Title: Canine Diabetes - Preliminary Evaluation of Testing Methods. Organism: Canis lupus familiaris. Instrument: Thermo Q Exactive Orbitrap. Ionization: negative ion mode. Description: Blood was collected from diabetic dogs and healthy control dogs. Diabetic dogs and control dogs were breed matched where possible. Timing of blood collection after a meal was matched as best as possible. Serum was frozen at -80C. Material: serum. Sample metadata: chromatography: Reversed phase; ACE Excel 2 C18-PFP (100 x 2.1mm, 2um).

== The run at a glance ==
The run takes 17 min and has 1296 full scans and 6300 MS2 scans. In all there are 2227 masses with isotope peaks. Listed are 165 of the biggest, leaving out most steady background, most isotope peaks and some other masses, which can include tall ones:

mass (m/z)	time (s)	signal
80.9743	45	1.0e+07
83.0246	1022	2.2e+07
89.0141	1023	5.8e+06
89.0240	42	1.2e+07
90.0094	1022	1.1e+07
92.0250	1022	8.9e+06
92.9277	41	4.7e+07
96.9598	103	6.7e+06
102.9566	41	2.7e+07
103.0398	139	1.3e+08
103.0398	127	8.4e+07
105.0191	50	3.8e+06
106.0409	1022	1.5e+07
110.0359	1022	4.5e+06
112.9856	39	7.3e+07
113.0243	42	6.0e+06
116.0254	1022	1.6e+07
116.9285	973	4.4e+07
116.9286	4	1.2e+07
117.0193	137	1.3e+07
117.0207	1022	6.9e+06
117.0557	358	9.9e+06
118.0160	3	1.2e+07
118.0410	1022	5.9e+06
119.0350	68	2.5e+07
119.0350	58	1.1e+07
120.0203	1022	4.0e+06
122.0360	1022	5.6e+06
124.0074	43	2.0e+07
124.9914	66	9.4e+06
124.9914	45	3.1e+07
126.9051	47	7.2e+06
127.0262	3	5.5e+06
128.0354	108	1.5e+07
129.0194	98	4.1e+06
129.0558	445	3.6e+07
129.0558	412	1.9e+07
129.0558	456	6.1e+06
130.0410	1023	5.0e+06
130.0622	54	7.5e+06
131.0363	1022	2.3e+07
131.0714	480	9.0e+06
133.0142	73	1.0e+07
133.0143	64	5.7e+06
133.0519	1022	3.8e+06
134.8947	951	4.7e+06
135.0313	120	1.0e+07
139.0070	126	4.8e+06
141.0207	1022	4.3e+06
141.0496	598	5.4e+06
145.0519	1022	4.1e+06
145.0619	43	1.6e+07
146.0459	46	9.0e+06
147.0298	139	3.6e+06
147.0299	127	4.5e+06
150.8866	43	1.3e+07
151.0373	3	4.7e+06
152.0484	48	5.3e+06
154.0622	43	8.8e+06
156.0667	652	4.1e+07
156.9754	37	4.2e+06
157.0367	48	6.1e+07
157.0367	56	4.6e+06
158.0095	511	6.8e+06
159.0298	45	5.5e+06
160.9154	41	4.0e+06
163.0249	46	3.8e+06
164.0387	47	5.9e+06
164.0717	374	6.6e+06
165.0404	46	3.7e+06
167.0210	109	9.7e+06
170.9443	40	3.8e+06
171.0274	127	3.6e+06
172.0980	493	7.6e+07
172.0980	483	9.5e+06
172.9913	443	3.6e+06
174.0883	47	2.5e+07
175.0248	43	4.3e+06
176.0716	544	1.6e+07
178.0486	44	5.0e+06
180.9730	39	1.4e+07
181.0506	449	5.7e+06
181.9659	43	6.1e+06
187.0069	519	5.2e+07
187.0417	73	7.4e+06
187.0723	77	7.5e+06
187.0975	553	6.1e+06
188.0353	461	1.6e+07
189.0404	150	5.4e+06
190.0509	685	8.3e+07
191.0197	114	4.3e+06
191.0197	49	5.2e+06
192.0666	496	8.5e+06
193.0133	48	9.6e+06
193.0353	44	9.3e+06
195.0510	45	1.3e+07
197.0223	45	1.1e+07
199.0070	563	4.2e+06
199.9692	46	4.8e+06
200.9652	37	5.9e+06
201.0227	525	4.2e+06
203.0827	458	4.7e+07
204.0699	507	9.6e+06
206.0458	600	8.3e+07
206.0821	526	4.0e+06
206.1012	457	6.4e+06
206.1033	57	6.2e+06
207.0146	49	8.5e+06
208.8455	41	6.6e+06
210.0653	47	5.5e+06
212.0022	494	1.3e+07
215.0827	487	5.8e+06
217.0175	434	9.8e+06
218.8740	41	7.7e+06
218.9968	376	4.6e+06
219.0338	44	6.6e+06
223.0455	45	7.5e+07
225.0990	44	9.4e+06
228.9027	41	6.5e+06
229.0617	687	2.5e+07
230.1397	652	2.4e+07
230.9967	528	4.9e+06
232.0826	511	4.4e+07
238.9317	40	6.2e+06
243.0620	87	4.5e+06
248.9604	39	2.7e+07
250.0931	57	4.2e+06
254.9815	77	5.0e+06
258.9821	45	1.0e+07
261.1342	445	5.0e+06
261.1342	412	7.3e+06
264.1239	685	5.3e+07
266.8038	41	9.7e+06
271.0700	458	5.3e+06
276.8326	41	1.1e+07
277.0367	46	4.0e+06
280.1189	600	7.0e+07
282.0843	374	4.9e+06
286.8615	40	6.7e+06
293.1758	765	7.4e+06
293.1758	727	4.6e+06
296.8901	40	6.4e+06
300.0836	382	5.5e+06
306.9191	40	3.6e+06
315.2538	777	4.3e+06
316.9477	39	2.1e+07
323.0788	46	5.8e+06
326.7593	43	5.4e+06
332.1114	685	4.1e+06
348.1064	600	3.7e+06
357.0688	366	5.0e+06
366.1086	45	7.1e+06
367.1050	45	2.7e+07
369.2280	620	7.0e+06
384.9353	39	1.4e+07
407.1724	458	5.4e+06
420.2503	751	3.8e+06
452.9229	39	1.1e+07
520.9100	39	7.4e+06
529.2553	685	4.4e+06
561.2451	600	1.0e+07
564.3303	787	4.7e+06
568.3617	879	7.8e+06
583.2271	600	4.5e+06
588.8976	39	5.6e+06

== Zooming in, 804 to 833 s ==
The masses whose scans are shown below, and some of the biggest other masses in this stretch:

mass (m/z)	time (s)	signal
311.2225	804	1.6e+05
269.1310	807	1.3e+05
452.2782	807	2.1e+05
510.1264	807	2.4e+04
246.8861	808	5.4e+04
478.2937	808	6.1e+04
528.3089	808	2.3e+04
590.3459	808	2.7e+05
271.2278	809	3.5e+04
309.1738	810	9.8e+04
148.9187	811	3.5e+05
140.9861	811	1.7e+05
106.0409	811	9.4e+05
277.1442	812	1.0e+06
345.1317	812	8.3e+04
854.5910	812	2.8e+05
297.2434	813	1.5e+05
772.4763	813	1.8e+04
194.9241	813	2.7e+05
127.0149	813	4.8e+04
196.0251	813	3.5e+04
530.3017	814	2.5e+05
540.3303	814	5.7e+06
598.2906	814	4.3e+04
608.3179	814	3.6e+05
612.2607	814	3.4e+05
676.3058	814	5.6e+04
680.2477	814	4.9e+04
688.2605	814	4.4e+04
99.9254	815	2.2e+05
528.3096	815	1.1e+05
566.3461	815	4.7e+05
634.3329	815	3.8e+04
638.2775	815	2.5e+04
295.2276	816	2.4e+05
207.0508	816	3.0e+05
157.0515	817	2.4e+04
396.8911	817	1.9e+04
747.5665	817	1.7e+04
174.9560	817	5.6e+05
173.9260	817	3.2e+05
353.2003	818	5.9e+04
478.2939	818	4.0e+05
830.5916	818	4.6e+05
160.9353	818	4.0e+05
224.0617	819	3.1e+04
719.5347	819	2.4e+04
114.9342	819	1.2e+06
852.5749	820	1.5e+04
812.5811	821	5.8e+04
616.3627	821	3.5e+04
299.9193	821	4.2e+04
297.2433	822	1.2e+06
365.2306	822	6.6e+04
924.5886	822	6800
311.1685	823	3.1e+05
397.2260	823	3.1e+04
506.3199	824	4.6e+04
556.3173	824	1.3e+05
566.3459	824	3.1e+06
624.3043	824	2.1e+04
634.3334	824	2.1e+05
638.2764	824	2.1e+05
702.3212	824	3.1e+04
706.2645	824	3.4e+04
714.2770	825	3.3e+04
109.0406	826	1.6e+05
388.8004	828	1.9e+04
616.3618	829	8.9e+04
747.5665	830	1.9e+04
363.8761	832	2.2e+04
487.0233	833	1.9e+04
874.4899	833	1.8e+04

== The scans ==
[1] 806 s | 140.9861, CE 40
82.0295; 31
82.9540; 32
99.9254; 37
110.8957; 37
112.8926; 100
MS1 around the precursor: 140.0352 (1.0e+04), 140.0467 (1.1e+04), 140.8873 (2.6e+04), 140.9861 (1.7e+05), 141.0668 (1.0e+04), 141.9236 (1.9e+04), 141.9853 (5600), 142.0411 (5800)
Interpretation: Reads as inorganic or metal-containing ion. Estimated probability 0.65.

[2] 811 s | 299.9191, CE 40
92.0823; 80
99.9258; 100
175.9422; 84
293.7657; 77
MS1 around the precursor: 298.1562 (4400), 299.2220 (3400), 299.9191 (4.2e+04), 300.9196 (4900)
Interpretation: Reads as inorganic or metal-containing ion. Estimated probability 0.65.

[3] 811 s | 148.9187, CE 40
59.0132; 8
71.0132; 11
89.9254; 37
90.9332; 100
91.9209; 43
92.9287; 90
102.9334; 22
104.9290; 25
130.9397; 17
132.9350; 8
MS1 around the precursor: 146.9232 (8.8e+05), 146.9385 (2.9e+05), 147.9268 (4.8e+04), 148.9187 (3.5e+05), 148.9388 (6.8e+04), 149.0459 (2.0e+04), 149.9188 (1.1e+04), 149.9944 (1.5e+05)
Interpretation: Reads as inorganic or metal-containing ion. Estimated probability 0.80.

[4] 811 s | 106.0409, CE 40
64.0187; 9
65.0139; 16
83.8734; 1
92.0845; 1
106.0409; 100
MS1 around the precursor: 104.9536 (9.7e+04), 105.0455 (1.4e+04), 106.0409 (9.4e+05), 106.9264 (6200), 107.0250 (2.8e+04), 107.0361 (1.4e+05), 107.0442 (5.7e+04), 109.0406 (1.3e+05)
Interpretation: Likely formula C5H5N3 ([M-H]-, ion C5H4N3-). Estimated probability 0.98.
Candidates for C5H5N3 [M-H]-, with the chance of each: 2-(1-aminoethylidene)propanedinitrile, CC(N)=C(C#N)C#N (0.06) | CC(CC#N)=NC#N (in silico) (0.05) | not listed (0.89)
Peak assignments: 64.0187 C4H2N- | 65.0139 C3HN2- | 106.0409 C5H4N3- (precursor)

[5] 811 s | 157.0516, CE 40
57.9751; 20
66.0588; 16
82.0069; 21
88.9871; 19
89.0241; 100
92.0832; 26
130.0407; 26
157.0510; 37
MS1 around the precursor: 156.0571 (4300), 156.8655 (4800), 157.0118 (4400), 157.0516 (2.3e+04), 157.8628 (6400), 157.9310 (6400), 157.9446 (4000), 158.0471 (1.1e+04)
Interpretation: Precursor loses HCN to 130.0407.

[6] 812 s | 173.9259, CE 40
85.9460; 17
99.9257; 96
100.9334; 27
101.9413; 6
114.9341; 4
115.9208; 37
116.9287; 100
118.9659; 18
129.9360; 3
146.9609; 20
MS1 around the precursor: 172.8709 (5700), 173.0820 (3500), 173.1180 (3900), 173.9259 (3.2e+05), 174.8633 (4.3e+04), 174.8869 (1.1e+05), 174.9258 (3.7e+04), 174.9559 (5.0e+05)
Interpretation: Reads as inorganic or metal-containing ion. Estimated probability 0.80.

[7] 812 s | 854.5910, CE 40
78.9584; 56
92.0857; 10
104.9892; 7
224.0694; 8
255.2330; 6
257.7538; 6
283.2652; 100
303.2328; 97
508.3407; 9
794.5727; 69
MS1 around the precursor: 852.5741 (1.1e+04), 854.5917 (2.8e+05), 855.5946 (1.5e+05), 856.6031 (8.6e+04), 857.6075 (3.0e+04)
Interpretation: PC 18:0_20:4, C46H84NO8P, [M+HCOO]-; phosphatidylcholine by its class-specific fragments.
Peak assignments: 78.9584 O3P- | 224.0694 C7H15NO5P- | 255.2330 C16H31O2- | 283.2652 C18H35O2- | 303.2328 C20H31O2- | 508.3407 C25H51NO7P- | 794.5727 C45H81NO8P-

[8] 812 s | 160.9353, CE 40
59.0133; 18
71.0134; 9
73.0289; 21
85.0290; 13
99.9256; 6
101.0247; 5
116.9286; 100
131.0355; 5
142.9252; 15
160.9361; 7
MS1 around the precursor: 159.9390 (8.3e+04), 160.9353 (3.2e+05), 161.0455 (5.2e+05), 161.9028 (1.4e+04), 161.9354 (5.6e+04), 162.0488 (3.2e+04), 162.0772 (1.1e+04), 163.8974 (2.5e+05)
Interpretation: Reads as inorganic or metal-containing ion. Estimated probability 0.80. The spectrum may be mixed.

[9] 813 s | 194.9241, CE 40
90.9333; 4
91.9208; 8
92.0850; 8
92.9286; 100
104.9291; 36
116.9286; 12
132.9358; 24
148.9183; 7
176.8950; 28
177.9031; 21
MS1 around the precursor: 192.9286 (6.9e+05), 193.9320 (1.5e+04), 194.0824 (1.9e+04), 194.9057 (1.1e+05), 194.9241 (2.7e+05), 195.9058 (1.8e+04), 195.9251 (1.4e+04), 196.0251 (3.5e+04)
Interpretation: Reads as inorganic or metal-containing ion. Estimated probability 0.80.

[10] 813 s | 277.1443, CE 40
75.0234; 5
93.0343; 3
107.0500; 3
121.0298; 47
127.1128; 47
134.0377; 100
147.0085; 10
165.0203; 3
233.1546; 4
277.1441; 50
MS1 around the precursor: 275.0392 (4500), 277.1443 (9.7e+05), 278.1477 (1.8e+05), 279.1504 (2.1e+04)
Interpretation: Tentatively MEHP, CCCCC(CC)COC(=O)c1ccccc1C(=O)O (C16H22O4, [M-H]-). Estimated probability 0.50. Likely class: Benzene and substituted derivatives.
Candidates for C16H22O4 [M-H]-, with the chance of each: MEHP, CCCCC(CC)COC(=O)c1ccccc1C(=O)O (0.50) | Octyl hydrogen phthalate, CCCCCCCCOC(=O)c1ccccc1C(=O)O (0.11) | not listed (0.39)
Peak assignments: 121.0298 C7H5O2- | 127.1128 C8H15O- | 134.0377 C8H6O2-• | 233.1546 C15H21O2- | 277.1441 C16H21O4- (precursor)

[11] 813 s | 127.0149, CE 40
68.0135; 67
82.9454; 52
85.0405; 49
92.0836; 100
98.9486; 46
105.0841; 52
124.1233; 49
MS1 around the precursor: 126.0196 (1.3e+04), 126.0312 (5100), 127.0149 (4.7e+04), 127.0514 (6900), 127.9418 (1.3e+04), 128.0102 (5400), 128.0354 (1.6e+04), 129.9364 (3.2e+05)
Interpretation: Likely formula C4H4N2O3 ([M-H]-, ion C4H3N2O3-). Some main peaks are unassigned, so the spectrum may be mixed.

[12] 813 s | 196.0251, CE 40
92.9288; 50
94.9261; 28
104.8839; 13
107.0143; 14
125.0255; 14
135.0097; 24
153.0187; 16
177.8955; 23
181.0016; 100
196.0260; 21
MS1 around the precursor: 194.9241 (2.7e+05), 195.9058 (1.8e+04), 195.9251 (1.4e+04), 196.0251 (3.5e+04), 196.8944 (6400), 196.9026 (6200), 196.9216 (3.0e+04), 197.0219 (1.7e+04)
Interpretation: Ion formula C8H6NO5-; adduct and structure open. A better scan would help confirm this.

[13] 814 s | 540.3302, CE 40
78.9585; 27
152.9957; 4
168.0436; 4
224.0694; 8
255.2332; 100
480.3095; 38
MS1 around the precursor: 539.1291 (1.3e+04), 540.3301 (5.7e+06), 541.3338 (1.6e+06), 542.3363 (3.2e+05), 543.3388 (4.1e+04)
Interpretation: Level 3: LPC 16:0 | C24H50NO7P | [M+HCOO]-.
Peak assignments: 78.9585 O3P- | 224.0694 C7H15NO5P- | 255.2332 C16H31O2- | 480.3095 C23H47NO7P-

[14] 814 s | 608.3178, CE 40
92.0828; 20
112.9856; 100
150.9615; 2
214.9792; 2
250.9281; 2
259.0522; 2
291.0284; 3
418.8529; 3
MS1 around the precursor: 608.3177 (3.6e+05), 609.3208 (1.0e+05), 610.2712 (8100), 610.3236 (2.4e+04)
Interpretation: Comes out with scan 13, and together they fit one molecule, C24H50NO7P, as [M+HCOO]- there and [M+HCOO+HCOONa]- here. That would make the ion C26H52NNaO11P-.
Peak assignments: 112.9856 C2H2NaO4-

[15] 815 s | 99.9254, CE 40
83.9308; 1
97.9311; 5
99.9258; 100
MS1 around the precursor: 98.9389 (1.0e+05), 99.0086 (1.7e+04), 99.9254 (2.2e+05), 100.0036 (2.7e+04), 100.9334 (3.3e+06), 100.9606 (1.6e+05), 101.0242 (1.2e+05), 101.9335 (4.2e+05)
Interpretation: Reads as inorganic or metal-containing ion. A better scan would help confirm this. Estimated probability 0.78.

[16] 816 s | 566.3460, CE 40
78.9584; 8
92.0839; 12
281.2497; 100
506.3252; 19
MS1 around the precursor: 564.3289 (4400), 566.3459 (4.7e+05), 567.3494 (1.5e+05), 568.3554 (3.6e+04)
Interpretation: Fragments are those of a lysophosphatidylcholine. Mass fits LPC 18:1, C26H52NO7P, as [M+HCOO]-.
Peak assignments: 78.9584 O3P- | 506.3252 C25H49NO7P-

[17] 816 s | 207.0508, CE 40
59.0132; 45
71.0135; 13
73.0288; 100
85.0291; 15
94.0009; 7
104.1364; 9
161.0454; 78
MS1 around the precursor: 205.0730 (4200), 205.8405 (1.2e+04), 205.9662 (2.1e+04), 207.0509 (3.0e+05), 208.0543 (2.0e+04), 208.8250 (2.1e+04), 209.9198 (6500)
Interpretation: Ion formula C7H11O7-; adduct and structure open. Estimated probability 1.00.
Peak assignments: 59.0132 C2H3O2- | 71.0135 C3H3O2- | 73.0288 C3H5O2- | 85.0291 C4H5O2- | 161.0454 C6H9O5-

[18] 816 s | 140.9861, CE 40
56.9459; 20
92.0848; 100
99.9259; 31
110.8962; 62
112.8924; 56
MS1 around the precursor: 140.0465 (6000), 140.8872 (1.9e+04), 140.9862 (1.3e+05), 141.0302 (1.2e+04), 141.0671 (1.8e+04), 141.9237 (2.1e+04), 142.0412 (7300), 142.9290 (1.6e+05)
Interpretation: Reads as inorganic or metal-containing ion. Estimated probability 0.65.

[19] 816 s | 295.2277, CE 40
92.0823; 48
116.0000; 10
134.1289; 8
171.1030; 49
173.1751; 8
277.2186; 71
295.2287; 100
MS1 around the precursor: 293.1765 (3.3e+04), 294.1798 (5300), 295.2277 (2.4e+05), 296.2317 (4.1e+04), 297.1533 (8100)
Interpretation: Ion formula C18H31O3-; adduct and structure open.

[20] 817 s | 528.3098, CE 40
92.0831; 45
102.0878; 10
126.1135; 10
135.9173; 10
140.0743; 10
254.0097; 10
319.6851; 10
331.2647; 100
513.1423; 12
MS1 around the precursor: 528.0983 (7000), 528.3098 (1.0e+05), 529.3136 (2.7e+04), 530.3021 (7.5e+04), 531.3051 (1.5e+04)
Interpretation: Likely the lipid LPE 22:4 (C27H48NO7P, [M-H]-). Estimated probability 0.74.
Peak assignments: 331.2647 C22H35O2-

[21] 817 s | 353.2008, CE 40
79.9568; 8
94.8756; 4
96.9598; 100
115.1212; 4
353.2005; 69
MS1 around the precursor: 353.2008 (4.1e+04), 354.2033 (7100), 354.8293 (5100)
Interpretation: Ion formula probably C16H33O6S-. Estimated probability 0.60.
Peak assignments: 96.9598 HO4S- | 353.2005 C16H33O6S- (precursor)

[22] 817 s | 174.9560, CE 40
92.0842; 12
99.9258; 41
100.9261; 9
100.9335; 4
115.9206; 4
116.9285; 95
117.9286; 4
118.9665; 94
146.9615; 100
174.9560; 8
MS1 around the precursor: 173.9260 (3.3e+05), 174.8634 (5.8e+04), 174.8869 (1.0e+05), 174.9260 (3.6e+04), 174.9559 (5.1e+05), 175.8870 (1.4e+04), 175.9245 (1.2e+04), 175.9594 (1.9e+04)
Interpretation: Reads as inorganic or metal-containing ion. Estimated probability 0.80.

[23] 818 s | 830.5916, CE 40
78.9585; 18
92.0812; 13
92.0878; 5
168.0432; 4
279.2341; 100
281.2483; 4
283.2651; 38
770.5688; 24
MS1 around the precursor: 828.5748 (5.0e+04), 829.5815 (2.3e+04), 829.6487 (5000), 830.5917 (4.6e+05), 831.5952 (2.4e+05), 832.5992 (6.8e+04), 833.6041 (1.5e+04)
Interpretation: phosphatidylcholine; PC 18:0_18:2; C44H84NO8P; [M+HCOO]-.
Peak assignments: 78.9585 O3P- | 283.2651 C18H35O2- | 770.5688 C43H81NO8P-

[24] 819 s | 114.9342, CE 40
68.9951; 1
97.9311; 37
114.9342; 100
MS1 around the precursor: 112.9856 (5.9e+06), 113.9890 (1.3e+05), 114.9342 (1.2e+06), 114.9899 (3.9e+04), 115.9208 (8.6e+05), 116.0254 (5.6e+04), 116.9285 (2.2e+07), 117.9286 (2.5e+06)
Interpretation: Reads as inorganic or metal-containing ion. A better scan would help confirm this. Estimated probability 0.78.

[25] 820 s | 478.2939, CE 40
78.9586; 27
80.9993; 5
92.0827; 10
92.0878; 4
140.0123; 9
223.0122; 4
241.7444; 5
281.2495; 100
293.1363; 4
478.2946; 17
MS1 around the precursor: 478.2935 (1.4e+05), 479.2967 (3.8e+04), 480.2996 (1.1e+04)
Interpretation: Level 3: LPE 18:1 | C23H46NO7P | [M-H]-.
Peak assignments: 78.9586 O3P- | 140.0123 C2H7NO4P- | 281.2495 C18H33O2- | 478.2946 C23H45NO7P- (precursor)

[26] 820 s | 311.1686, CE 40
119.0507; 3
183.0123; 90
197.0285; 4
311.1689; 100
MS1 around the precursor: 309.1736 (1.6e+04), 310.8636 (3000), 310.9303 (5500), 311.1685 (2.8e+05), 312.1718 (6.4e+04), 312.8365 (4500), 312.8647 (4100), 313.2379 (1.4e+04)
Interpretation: Likely formula C17H28O3S ([M-H]-, ion C17H27O3S-). Estimated probability 0.99.
Candidates for C17H28O3S [M-H]-, with the chance of each: 4-undecan-3-ylbenzenesulfonic acid, CCCCCCCCC(CC)c1ccc(S(=O)(=O)O)cc1 (0.13) | 4-undecan-6-ylbenzenesulfonic acid, CCCCCC(CCCCC)c1ccc(S(=O)(=O)O)cc1 (0.11) | C11-LAS, CCCCCCC(CCCC)c1ccc(S(=O)(=O)O)cc1 (0.07) | 4-undecan-2-ylbenzenesulfonic acid, CCCCCCCCCC(C)c1ccc(S(=O)(=O)O)cc1 (0.07) | not listed (0.62)
Peak assignments: 183.0123 C8H7O3S- | 197.0285 C9H9O3S- | 311.1689 C17H27O3S- (precursor)

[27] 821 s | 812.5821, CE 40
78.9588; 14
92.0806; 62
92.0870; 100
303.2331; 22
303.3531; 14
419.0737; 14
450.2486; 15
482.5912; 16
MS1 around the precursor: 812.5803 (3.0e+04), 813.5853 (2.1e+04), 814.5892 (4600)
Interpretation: Ion formula C45H83NO9P-; adduct and structure open. A better scan would help confirm this. Some main peaks are unassigned, so the spectrum may be mixed.

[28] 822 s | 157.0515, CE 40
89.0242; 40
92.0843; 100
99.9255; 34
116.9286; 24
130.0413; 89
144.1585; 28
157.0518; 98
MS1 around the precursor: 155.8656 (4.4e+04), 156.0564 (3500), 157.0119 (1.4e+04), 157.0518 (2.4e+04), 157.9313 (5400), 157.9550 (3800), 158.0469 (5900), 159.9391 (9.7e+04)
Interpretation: Precursor loses HCN to 130.0413.

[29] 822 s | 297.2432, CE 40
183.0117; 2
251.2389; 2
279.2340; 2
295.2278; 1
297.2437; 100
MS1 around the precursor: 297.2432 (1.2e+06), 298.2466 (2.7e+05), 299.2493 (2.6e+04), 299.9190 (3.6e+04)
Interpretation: Ion formula C18H33O3-; adduct and structure open. Estimated probability 1.00.
Peak assignments: 251.2389 C17H31O- | 279.2340 C18H31O2- | 297.2437 C18H33O3- (precursor)

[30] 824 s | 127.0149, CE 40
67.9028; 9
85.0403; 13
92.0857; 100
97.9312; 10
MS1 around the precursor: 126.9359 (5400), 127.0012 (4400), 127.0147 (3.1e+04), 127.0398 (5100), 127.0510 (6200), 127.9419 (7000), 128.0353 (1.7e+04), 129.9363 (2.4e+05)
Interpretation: Ion formula C4H3N2O3-; adduct and structure open. Some main peaks are unassigned, so the spectrum may be mixed.

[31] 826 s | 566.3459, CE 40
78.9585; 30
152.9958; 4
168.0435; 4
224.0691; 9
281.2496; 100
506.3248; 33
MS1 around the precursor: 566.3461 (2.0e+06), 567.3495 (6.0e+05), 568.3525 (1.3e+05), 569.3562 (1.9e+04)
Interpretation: Level 3: LPC 18:1 | C26H52NO7P | [M+HCOO]-.
Peak assignments: 78.9585 O3P- | 224.0691 C7H15NO5P- | 281.2496 C18H33O2- | 506.3248 C25H49NO7P-

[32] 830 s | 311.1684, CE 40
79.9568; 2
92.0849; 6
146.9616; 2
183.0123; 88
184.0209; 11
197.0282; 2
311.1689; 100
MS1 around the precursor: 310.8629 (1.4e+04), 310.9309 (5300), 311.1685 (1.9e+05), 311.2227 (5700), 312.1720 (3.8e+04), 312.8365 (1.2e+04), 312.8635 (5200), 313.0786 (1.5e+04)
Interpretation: Likely formula C17H28O3S ([M-H]-, ion C17H27O3S-). Estimated probability 0.99. Likely class: Benzene and substituted derivatives.
Candidates for C17H28O3S [M-H]-, with the chance of each: 4-undecan-3-ylbenzenesulfonic acid, CCCCCCCCC(CC)c1ccc(S(=O)(=O)O)cc1 (0.13) | 4-undecan-6-ylbenzenesulfonic acid, CCCCCC(CCCCC)c1ccc(S(=O)(=O)O)cc1 (0.11) | C11-LAS, CCCCCCC(CCCC)c1ccc(S(=O)(=O)O)cc1 (0.07) | 4-undecan-2-ylbenzenesulfonic acid, CCCCCCCCCC(C)c1ccc(S(=O)(=O)O)cc1 (0.07) | not listed (0.62)
Peak assignments: 183.0123 C8H7O3S- | 184.0209 C8H8O3S-• | 311.1689 C17H27O3S- (precursor)

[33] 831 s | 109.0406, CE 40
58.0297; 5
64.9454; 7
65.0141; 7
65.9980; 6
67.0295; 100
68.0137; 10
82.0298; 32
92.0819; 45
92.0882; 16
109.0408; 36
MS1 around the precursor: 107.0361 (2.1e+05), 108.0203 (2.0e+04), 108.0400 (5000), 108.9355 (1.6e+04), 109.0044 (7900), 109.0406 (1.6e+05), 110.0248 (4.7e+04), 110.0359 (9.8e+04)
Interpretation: Likely formula C5H6N2O ([M-H]-, ion C5H5N2O-). Estimated probability 0.98.
Candidates for C5H6N2O [M-H]-, with the chance of each: N-[(Z)-2-cyanoethenyl]acetamide, CC(=O)NC=CC#N (0.43) | N-(1-cyanoethenyl)acetamide, C=C(C#N)NC(C)=O (0.08) | not listed (0.49)
Peak assignments: 65.0141 C3HN2- | 65.9980 C3NO- | 67.0295 C3H3N2- | 68.0137 C3H2NO- | 82.0298 C4H4NO- | 109.0408 C5H5N2O- (precursor)

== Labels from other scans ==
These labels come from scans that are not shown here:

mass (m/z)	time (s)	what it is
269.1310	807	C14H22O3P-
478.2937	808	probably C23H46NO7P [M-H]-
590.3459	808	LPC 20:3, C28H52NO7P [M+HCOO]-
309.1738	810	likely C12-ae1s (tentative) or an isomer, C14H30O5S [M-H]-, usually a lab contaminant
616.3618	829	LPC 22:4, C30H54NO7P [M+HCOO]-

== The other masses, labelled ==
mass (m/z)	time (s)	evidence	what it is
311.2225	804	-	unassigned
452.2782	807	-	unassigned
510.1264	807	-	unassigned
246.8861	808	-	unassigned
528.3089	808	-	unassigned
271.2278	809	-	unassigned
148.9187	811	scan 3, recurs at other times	probably an inorganic or metal-containing ion (perhaps background, or a peak's tail)
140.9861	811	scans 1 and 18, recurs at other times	probably an inorganic or metal-containing ion (perhaps background, or a peak's tail)
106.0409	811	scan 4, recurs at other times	probably C5H5N3 [M-H]- (perhaps background, or a peak's tail)
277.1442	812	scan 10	tentatively MEHP, C16H22O4 [M-H]-, usually a lab contaminant
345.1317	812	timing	probably [M-H+HCOONa]- of the molecule that gives 277.1442 (tentatively MEHP), usually a lab contaminant
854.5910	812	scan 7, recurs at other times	PC 18:0_20:4, C46H84NO8P [M+HCOO]- (perhaps background, or a peak's tail)
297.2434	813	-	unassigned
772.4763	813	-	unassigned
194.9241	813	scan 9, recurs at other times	probably an inorganic or metal-containing ion (perhaps background, or a peak's tail)
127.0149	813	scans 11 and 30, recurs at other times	probably C4H4N2O3 [M-H]- (the spectrum may be mixed) (perhaps background, or a peak's tail)
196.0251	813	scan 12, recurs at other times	probably C8H6NO5- (perhaps background, or a peak's tail)
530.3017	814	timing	probably [M+Cl]- of the molecule that gives 540.3303 (LPC 16:0)
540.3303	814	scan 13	LPC 16:0, C24H50NO7P [M+HCOO]-
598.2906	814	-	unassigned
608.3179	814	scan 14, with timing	probably [M+HCOO+HCOONa]- of the molecule that gives 540.3303 (LPC 16:0)
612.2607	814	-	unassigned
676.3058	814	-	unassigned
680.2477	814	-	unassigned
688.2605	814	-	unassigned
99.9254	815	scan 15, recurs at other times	probably an inorganic or metal-containing ion (perhaps background, or a peak's tail)
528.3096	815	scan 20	likely LPE 22:4, C27H48NO7P [M-H]-
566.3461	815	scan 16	LPC 18:1, C26H52NO7P [M+HCOO]-
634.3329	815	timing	probably [M+HCOO+HCOONa]- of the molecule that gives 566.3461 (LPC 18:1)
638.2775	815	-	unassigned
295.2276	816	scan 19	probably C18H31O3-
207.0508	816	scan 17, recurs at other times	C7H11O7- (perhaps background, or a peak's tail)
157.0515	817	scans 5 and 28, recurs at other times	unassigned (perhaps background, or a peak's tail)
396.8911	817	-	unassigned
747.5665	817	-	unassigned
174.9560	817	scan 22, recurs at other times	probably an inorganic or metal-containing ion (perhaps background, or a peak's tail)
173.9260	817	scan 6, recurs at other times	probably an inorganic or metal-containing ion (perhaps background, or a peak's tail)
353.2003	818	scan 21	tentatively C16H33O6S-
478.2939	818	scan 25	LPE 18:1, C23H46NO7P [M-H]-
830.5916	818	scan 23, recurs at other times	PC 18:0_18:2, C44H84NO8P [M+HCOO]- (perhaps background, or a peak's tail)
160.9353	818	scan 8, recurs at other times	probably an inorganic or metal-containing ion (perhaps background, or a peak's tail)
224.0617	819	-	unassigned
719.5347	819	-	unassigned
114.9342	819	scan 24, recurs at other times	probably an inorganic or metal-containing ion (perhaps background, or a peak's tail)
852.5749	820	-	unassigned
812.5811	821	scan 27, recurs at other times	probably C45H83NO9P- (the spectrum may be mixed) (perhaps background, or a peak's tail)
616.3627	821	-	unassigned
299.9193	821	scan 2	probably an inorganic or metal-containing ion
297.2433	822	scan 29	C18H33O3-
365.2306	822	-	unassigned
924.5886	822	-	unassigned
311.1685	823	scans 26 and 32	probably C17H28O3S [M-H]-
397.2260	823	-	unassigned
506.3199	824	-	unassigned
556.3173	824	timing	probably [M+Cl]- of the molecule that gives 566.3459 (LPC 18:1)
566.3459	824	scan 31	LPC 18:1, C26H52NO7P [M+HCOO]-
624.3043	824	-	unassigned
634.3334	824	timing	probably [M+HCOO+HCOONa]- of the molecule that gives 566.3459 (LPC 18:1)
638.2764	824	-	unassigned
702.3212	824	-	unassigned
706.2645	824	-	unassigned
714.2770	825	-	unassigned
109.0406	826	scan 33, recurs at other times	probably C5H6N2O [M-H]- (perhaps background, or a peak's tail)
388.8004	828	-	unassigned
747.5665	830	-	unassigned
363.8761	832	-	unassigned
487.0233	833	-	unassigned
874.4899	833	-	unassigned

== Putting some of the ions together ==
- At 812 s, 2 masses probably come from one molecule, tentatively MEHP (C16H22O4), usually a lab contaminant: 277.1442 [M-H]- and 345.1317 [M-H+HCOONa]-.
- At 814 s, 3 masses probably come from one molecule, LPC 16:0 (C24H50NO7P): 540.3303 [M+HCOO]-, 530.3017 [M+Cl]- and 608.3179 [M+HCOO+HCOONa]-.
- At 815 s, 2 masses probably come from one molecule, LPC 18:1 (C26H52NO7P): 566.3461 [M+HCOO]- and 634.3329 [M+HCOO+HCOONa]-.
- At 824 s, 3 masses probably come from one molecule, LPC 18:1 (C26H52NO7P): 566.3459 [M+HCOO]-, 556.3173 [M+Cl]- and 634.3334 [M+HCOO+HCOONa]-.